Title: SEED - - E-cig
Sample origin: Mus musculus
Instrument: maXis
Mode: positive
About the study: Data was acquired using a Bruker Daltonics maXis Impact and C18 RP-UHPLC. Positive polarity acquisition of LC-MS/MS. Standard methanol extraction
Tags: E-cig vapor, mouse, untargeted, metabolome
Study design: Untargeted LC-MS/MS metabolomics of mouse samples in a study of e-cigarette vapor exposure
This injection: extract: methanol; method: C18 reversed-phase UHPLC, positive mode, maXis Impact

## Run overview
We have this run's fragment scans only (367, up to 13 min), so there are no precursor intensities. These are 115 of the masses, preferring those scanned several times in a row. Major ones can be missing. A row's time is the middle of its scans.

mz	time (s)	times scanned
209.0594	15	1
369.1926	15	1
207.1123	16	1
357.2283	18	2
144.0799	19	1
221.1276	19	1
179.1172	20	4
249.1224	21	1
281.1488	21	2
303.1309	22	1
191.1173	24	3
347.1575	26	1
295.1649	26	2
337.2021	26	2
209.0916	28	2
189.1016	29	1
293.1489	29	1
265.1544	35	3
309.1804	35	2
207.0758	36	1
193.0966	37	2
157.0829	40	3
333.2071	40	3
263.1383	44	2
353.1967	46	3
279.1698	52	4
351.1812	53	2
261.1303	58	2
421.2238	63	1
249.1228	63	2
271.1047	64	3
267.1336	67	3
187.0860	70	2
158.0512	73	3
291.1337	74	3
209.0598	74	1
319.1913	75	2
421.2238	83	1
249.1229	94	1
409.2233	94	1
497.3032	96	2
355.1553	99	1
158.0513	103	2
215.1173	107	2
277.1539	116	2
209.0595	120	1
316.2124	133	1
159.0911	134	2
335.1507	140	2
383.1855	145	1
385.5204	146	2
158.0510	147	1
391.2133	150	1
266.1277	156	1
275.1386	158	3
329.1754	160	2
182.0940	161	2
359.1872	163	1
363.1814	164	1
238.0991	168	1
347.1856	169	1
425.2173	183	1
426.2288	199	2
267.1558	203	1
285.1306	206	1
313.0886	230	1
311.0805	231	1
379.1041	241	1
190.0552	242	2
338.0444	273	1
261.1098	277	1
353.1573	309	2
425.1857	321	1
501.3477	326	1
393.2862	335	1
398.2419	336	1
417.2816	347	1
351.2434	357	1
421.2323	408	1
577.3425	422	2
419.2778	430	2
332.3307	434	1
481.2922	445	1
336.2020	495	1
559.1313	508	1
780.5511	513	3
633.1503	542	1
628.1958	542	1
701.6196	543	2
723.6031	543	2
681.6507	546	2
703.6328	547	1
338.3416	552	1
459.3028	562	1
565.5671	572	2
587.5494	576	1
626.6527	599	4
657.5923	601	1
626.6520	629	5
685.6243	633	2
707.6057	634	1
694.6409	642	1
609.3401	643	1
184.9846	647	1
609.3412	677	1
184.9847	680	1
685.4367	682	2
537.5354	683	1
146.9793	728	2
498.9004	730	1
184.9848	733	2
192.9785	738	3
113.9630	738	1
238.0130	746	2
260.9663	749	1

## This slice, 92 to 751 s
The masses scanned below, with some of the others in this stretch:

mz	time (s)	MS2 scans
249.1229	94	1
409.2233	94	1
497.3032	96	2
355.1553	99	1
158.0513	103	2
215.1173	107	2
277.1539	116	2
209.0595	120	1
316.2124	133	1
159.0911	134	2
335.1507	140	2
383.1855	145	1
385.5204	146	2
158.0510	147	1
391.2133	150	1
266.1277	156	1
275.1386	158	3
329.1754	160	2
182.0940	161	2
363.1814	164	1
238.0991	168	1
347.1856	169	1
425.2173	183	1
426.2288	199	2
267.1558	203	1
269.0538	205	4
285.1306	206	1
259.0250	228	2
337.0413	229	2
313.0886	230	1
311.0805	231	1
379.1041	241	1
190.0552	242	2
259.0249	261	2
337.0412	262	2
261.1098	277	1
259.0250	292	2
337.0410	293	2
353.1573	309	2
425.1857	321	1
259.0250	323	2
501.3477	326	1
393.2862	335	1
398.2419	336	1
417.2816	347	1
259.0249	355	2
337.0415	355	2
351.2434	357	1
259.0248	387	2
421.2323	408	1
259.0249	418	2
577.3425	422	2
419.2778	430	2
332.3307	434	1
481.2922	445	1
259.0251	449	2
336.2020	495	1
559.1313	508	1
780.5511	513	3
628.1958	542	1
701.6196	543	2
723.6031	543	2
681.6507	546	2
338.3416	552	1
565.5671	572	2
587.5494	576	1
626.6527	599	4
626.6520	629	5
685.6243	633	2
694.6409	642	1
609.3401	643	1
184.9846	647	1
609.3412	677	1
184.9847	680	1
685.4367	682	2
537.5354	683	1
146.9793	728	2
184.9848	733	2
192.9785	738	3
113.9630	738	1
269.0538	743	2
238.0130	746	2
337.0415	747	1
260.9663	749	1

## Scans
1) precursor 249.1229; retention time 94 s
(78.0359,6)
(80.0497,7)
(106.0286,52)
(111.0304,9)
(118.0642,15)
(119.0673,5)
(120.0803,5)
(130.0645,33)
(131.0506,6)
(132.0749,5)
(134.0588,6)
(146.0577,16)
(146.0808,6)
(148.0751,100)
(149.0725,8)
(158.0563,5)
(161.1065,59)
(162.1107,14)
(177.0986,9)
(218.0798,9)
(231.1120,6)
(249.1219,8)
C13H17N2O3+; most likely C13H16N2O3 as [M+H]+. No structure assigned.
Fragment ions:
- 249.1219 C13H17N2O3+ precursor
- 231.1120 C13H15N2O2+ loss of H2O
- 218.0798 C12H12NO3+ loss of CH5N
- 161.1065 C10H13N2+ loss of C3H4O3
- 148.0751 C9H10NO+ loss of C4H7NO2
- 146.0808 C6H12NO3+ loss of C7H5N
- 134.0588 C8H8NO+ loss of C5H9NO2
- 130.0645 C9H8N+ loss of C4H9NO3
- 120.0803 C8H10N+ loss of C5H7NO3
- 118.0642 C8H8N+ loss of C5H9NO3
- 106.0286 C6H4NO+ loss of C7H13NO2
- 80.0497 C5H6N+ loss of C8H11NO3

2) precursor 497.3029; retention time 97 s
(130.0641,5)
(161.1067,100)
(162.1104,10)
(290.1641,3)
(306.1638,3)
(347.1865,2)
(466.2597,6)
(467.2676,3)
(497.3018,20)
Formula candidates: C26H45N2O5S+ 0.09. By mass alone: 130.0641 C9H8N+.

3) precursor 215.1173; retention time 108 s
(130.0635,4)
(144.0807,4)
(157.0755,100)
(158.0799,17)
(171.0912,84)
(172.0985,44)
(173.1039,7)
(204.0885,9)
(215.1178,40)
C13H15N2O+; most likely C13H14N2O as [M+H]+. No structure assigned.
Fragment ions:
- 215.1178 C13H15N2O+ precursor
- 171.0912 C11H11N2+ loss of C2H4O
- 157.0755 C10H9N2+ loss of C3H6O

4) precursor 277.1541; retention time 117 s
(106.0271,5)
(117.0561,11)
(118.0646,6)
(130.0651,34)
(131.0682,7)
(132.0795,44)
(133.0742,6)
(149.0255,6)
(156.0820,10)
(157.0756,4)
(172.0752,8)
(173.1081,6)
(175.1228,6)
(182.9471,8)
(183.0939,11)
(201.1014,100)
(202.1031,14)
Formula candidates: C15H21N2O3+ 0.66. If right, neutral C15H20N2O3, [M+H]+. If C15H21N2O3+: fragments: 201.1014 C12H13N2O+, 175.1228 C11H15N2+, 172.0752 C11H10NO+, 157.0756 C10H9N2+, 133.0742 C8H9N2+, 132.0795 C9H10N+, 130.0651 C9H8N+, 118.0646 C8H8N+, 106.0271 C6H4NO+.

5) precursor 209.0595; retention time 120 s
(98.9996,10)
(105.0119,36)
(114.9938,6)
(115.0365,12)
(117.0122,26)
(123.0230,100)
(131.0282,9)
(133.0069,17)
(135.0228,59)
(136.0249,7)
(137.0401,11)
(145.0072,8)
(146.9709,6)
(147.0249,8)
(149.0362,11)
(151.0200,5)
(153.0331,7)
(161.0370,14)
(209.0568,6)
Formula candidates: C6H13N2O4S+ 0.08.

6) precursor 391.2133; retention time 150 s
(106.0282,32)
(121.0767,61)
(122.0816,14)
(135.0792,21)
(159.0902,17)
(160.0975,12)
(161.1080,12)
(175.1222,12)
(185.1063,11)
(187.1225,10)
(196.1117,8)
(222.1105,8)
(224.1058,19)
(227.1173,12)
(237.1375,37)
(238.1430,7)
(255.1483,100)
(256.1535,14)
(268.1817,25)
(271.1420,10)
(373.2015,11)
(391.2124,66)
Formula candidates: C21H32N2O3P+ 0.60; C23H27N4O2+ 0.32. If right, neutral C21H31N2O3P, [M+H]+. If C21H32N2O3P+: assigned product ions: 196.1117 C14H14N+, 185.1063 C12H13N2+, 159.0902 C10H11N2+. Precursor loses H2O to 373.2015.

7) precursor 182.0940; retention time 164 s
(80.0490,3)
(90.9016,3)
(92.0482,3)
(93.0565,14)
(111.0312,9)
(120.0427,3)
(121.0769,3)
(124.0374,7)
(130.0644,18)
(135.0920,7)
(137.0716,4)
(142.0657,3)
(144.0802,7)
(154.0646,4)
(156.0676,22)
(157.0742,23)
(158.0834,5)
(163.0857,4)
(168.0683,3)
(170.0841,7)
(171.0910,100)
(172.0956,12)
By mass alone: 144.0802 C10H10N+, 130.0644 C9H8N+. Commonly read as 130.0644 (indole methylene), though other structures fit.

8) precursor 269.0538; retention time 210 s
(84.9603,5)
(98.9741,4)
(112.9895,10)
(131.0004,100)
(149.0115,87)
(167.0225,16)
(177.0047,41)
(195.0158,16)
Likely metal adduct ion.

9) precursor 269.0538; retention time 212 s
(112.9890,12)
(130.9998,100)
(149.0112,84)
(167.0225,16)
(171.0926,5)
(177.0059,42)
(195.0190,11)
Likely metal adduct ion.

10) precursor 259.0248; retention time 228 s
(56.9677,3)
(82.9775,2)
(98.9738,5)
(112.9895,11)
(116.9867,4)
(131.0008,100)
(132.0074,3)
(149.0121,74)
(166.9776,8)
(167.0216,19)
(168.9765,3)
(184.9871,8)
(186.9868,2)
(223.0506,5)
Likely metal adduct ion.

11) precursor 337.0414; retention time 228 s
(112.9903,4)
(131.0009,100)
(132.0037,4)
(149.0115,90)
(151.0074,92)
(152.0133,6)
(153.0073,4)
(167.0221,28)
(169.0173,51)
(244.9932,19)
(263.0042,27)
Likely metal adduct ion.

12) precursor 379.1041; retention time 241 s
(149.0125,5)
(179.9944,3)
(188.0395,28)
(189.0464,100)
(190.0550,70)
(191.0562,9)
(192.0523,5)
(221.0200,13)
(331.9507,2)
Ion formula probably C20H19N4S2+.
Fragment ions:
- 221.0200 C10H9N2S2+ loss of C10H10N2
- 189.0464 C10H9N2S+ loss of C10H10N2S

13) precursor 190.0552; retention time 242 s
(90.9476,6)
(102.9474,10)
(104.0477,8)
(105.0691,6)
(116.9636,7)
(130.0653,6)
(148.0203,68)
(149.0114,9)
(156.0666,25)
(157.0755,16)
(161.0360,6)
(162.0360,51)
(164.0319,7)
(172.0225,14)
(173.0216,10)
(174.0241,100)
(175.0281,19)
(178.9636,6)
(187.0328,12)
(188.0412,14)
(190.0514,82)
Precursor loses H2S to 156.0666. By mass alone: 130.0653 C9H8N+.

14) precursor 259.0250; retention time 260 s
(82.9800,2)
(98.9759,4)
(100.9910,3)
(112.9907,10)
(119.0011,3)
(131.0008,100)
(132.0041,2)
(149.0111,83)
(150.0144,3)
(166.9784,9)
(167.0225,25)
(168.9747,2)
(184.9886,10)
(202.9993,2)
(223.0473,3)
Likely metal adduct ion.

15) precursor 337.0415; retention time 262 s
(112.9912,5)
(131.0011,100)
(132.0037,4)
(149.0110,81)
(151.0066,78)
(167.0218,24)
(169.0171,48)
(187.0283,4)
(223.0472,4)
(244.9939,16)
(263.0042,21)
Likely metal adduct ion.

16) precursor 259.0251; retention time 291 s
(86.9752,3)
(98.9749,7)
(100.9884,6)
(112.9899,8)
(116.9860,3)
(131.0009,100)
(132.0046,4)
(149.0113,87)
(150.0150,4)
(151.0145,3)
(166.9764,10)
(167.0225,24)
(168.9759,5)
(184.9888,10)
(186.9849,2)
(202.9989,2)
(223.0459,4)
Likely metal adduct ion.

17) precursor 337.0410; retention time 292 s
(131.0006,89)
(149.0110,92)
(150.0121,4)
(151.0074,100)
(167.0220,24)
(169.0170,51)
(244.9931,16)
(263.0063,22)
Likely metal adduct ion.

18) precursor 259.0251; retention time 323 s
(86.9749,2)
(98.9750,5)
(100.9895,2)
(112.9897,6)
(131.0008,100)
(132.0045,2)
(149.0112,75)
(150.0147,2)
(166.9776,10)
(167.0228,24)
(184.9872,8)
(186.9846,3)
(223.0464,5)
Likely metal adduct ion.

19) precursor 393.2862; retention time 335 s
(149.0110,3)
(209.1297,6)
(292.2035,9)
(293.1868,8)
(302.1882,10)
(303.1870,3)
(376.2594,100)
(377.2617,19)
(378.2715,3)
Tentatively CC(C)(C)C(=O)Nc1cc(NC(=O)C(C)(C)C)cc(NC(=O)C(C)(C)C)c1 (C21H33N3O3, [M+NH4]+). Class: Benzene and substituted derivatives.
Fragment ions:
- 376.2594 C21H34N3O3+ loss of NH3
- 209.1297 C16H17+
Ranked candidates for C21H33N3O3 [M+NH4]+:
- CC(C)(C)C(=O)Nc1cc(NC(=O)C(C)(C)C)cc(NC(=O)C(C)(C)C)c1: 67%
- N-[3,5-bis(2-methylbutanoylamino)phenyl]-2-methylbutanamide, CCC(C)C(=O)Nc1cc(NC(=O)C(C)CC)cc(NC(=O)C(C)CC)c1: 5%
- something else: 28%

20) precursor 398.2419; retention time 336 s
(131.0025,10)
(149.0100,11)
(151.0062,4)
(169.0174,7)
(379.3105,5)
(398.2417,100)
Comes out with scan 19, and together they fit one molecule, C21H33N3O3, as [M+NH4]+ there and [M+Na]+ here. That would make the ion C21H33N3NaO3+.

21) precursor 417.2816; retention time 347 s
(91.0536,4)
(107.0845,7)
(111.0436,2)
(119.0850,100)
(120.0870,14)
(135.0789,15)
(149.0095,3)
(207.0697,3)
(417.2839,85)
By mass alone: 119.0850 C9H11+.

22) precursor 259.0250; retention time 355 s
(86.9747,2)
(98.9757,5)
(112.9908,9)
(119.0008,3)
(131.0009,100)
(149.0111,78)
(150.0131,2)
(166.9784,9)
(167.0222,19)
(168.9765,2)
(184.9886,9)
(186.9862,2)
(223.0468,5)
Likely metal adduct ion.

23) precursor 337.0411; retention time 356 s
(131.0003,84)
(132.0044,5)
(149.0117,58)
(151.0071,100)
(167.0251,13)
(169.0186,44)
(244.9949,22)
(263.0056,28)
Likely metal adduct ion.

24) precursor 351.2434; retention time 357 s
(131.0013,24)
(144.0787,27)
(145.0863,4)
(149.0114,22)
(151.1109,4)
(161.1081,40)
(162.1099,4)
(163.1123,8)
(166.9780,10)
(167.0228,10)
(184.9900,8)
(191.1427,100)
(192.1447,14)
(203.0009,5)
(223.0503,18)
Ion formula probably C23H31N2O+.
Fragment ions:
- 191.1427 C13H19O+ loss of C10H12N2
- 151.1109 C10H15O+
- 144.0787 C10H10N+

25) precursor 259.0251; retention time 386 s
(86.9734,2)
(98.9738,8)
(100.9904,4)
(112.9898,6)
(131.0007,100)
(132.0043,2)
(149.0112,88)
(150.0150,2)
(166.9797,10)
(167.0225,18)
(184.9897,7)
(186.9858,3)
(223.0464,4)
Likely metal adduct ion.

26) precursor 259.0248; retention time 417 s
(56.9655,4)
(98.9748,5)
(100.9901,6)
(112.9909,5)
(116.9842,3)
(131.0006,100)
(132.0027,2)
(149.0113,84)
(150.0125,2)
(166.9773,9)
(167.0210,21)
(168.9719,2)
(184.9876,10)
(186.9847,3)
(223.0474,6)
Likely metal adduct ion.

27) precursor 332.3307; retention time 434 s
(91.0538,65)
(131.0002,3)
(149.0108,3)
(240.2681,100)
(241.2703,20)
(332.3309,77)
Benzyl-dimethyl-tetradecylammonium, CCCCCCCCCCCCCC[N+](C)(C)Cc1ccccc1 or a close isomer (C23H42N, [M]+). Class: Benzene and substituted derivatives.
Fragment ions:
- 332.3309 C23H42N+ precursor
- 240.2681 C16H34N+ loss of C7H8
- 91.0538 C7H7+

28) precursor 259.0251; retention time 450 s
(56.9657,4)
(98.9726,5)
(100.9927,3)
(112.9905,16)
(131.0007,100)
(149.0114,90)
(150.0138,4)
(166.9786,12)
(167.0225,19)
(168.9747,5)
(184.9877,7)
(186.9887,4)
Likely metal adduct ion.

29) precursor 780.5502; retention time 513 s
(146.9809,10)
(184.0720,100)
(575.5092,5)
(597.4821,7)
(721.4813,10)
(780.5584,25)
Ion formula probably C42H80NNaO8P+. Class: Glycerophospholipids.
Fragment ions:
- 146.9809 C2H5NaO4P+

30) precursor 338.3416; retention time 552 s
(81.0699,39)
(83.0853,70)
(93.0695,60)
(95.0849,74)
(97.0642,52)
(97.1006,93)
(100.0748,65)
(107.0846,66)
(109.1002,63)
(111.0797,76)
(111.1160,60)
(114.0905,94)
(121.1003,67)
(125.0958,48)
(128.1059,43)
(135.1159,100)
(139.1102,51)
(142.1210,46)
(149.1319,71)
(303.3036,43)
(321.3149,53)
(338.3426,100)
FA 22:1 amide, C22H43NO, [M+H]+ (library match). Double-bond position and branching are not determined. Belongs to fatty acid amide.
Fragment ions:
- 338.3426 C22H44NO+ precursor
- 321.3149 C22H41O+ loss of NH3
- 303.3036 C22H39+ loss of H2O + NH3
- 149.1319 C11H17+
- 142.1210 C8H16NO+ loss of C14H28
- 139.1102 C9H15O+ loss of C13H29N
- 135.1159 C10H15+
- 128.1059 C7H14NO+
- 125.0958 C8H13O+
- 121.1003 C9H13+
- 114.0905 C6H12NO+
- 111.1160 C8H15+
- 111.0797 C7H11O+
- 109.1002 C8H13+
- 107.0846 C8H11+
- 100.0748 C5H10NO+
- 97.1006 C7H13+
- 97.0642 C6H9O+
- 95.0849 C7H11+
- 93.0695 C7H9+
- 83.0853 C6H11+
- 81.0699 C6H9+

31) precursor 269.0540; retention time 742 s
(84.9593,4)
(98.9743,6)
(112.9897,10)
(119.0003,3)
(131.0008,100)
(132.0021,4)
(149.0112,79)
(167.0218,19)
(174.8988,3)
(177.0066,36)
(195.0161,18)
Likely metal adduct ion.

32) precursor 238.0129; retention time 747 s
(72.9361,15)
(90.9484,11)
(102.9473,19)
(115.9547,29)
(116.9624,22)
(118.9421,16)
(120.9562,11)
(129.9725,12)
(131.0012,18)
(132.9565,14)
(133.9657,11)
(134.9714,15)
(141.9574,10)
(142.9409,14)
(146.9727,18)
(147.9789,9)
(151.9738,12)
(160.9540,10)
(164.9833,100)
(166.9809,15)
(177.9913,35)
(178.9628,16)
Likely inorganic or metal-containing ion.

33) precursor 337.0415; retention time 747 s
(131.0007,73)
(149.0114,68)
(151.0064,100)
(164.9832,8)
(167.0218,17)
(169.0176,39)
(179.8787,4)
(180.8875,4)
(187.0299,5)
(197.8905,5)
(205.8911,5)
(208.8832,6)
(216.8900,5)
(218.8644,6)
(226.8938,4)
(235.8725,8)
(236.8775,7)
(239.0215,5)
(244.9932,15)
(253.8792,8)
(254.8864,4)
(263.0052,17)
Likely metal adduct ion.

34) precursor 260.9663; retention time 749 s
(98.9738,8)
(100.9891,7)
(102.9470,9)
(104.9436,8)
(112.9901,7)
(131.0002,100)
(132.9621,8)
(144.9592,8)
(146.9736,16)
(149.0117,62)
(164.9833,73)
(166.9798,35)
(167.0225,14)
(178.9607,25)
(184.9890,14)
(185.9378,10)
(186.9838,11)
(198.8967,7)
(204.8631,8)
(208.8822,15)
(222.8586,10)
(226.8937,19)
Likely inorganic or metal-containing ion.

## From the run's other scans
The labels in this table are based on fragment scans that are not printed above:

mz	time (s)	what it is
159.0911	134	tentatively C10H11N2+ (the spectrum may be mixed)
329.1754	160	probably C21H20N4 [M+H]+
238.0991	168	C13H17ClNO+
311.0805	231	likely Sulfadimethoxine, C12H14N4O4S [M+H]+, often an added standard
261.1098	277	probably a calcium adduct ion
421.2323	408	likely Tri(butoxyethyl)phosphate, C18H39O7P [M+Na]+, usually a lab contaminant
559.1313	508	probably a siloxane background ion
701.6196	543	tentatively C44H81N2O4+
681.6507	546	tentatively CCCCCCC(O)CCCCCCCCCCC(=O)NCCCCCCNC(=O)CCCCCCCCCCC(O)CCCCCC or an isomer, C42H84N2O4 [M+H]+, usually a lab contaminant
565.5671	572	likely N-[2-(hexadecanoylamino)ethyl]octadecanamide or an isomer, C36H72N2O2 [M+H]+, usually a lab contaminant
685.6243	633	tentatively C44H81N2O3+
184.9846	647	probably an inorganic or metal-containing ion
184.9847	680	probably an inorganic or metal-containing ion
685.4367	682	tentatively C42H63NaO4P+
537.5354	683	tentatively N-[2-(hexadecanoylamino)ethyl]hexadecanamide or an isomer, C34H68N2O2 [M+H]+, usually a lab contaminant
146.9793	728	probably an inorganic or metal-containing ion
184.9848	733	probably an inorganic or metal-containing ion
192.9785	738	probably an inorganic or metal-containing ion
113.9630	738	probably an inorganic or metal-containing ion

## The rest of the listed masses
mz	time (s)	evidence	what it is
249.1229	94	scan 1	probably C13H16N2O3 [M+H]+
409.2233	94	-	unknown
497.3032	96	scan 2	unknown
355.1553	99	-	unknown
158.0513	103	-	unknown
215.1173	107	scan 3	probably C13H14N2O [M+H]+
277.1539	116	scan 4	unknown
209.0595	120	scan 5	unknown
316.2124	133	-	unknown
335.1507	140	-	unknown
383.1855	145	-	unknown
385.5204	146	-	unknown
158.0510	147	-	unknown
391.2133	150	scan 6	unknown
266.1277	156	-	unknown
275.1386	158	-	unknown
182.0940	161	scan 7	unknown
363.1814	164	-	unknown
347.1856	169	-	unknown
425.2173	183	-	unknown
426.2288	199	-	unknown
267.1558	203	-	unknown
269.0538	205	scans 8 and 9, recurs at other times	probably a metal adduct ion (perhaps background, or a peak's tail)
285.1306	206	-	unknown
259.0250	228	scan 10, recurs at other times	probably a metal adduct ion (perhaps background, or a peak's tail)
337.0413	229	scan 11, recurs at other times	probably a metal adduct ion (perhaps background, or a peak's tail)
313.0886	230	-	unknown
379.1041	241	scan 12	tentatively C20H19N4S2+
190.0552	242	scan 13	unknown
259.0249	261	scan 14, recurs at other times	probably a metal adduct ion (perhaps background, or a peak's tail)
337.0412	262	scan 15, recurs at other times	probably a metal adduct ion (perhaps background, or a peak's tail)
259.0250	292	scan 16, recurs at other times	probably a metal adduct ion (perhaps background, or a peak's tail)
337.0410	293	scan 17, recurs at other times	probably a metal adduct ion (perhaps background, or a peak's tail)
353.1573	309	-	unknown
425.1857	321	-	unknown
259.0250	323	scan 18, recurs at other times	probably a metal adduct ion (perhaps background, or a peak's tail)
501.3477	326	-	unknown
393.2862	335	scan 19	tentatively CC(C)(C)C(=O)Nc1cc(NC(=O)C(C)(C)C)cc(NC(=O)C(C)(C)C)c1, C21H33N3O3 [M+NH4]+, usually a lab contaminant
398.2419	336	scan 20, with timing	probably [M+Na]+ of the molecule that gives 393.2862 (C21H33N3O3), usually a lab contaminant
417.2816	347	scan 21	unknown
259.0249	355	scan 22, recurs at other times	probably a metal adduct ion (perhaps background, or a peak's tail)
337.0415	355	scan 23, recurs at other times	probably a metal adduct ion (perhaps background, or a peak's tail)
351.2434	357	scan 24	tentatively C23H31N2O+
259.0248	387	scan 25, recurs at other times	probably a metal adduct ion (perhaps background, or a peak's tail)
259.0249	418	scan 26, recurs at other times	probably a metal adduct ion (perhaps background, or a peak's tail)
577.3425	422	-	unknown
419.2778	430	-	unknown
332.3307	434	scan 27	Benzyl-dimethyl-tetradecylammonium or an isomer, C23H42N [M]+, usually a lab contaminant
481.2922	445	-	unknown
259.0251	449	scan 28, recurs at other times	probably a metal adduct ion (perhaps background, or a peak's tail)
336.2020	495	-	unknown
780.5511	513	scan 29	tentatively C42H80NNaO8P+
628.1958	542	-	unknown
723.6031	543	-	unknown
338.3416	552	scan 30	putatively FA 22:1 amide, C22H43NO [M+H]+, usually a lab contaminant
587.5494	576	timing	probably [M+Na]+ of the molecule that gives 565.5671 (likely N-[2-(hexadecanoylamino)ethyl]octadecanamide or an isomer), usually a lab contaminant
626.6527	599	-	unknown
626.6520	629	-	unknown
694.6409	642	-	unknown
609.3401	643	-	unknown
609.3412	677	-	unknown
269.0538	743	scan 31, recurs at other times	probably a metal adduct ion (perhaps background, or a peak's tail)
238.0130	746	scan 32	probably an inorganic or metal-containing ion
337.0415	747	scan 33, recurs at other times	probably a metal adduct ion (perhaps background, or a peak's tail)
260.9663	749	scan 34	probably an inorganic or metal-containing ion

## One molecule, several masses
- At 335 s, 2 masses probably come from one molecule, tentatively CC(C)(C)C(=O)Nc1cc(NC(=O)C(C)(C)C)cc(NC(=O)C(C)(C)C)c1 (C21H33N3O3), usually a lab contaminant: 393.2862 [M+NH4]+ and 398.2419 [M+Na]+.
- At 572 s, 2 masses probably come from one molecule, likely N-[2-(hexadecanoylamino)ethyl]octadecanamide or an isomer (C36H72N2O2), usually a lab contaminant: 565.5671 [M+H]+ and 587.5494 [M+Na]+.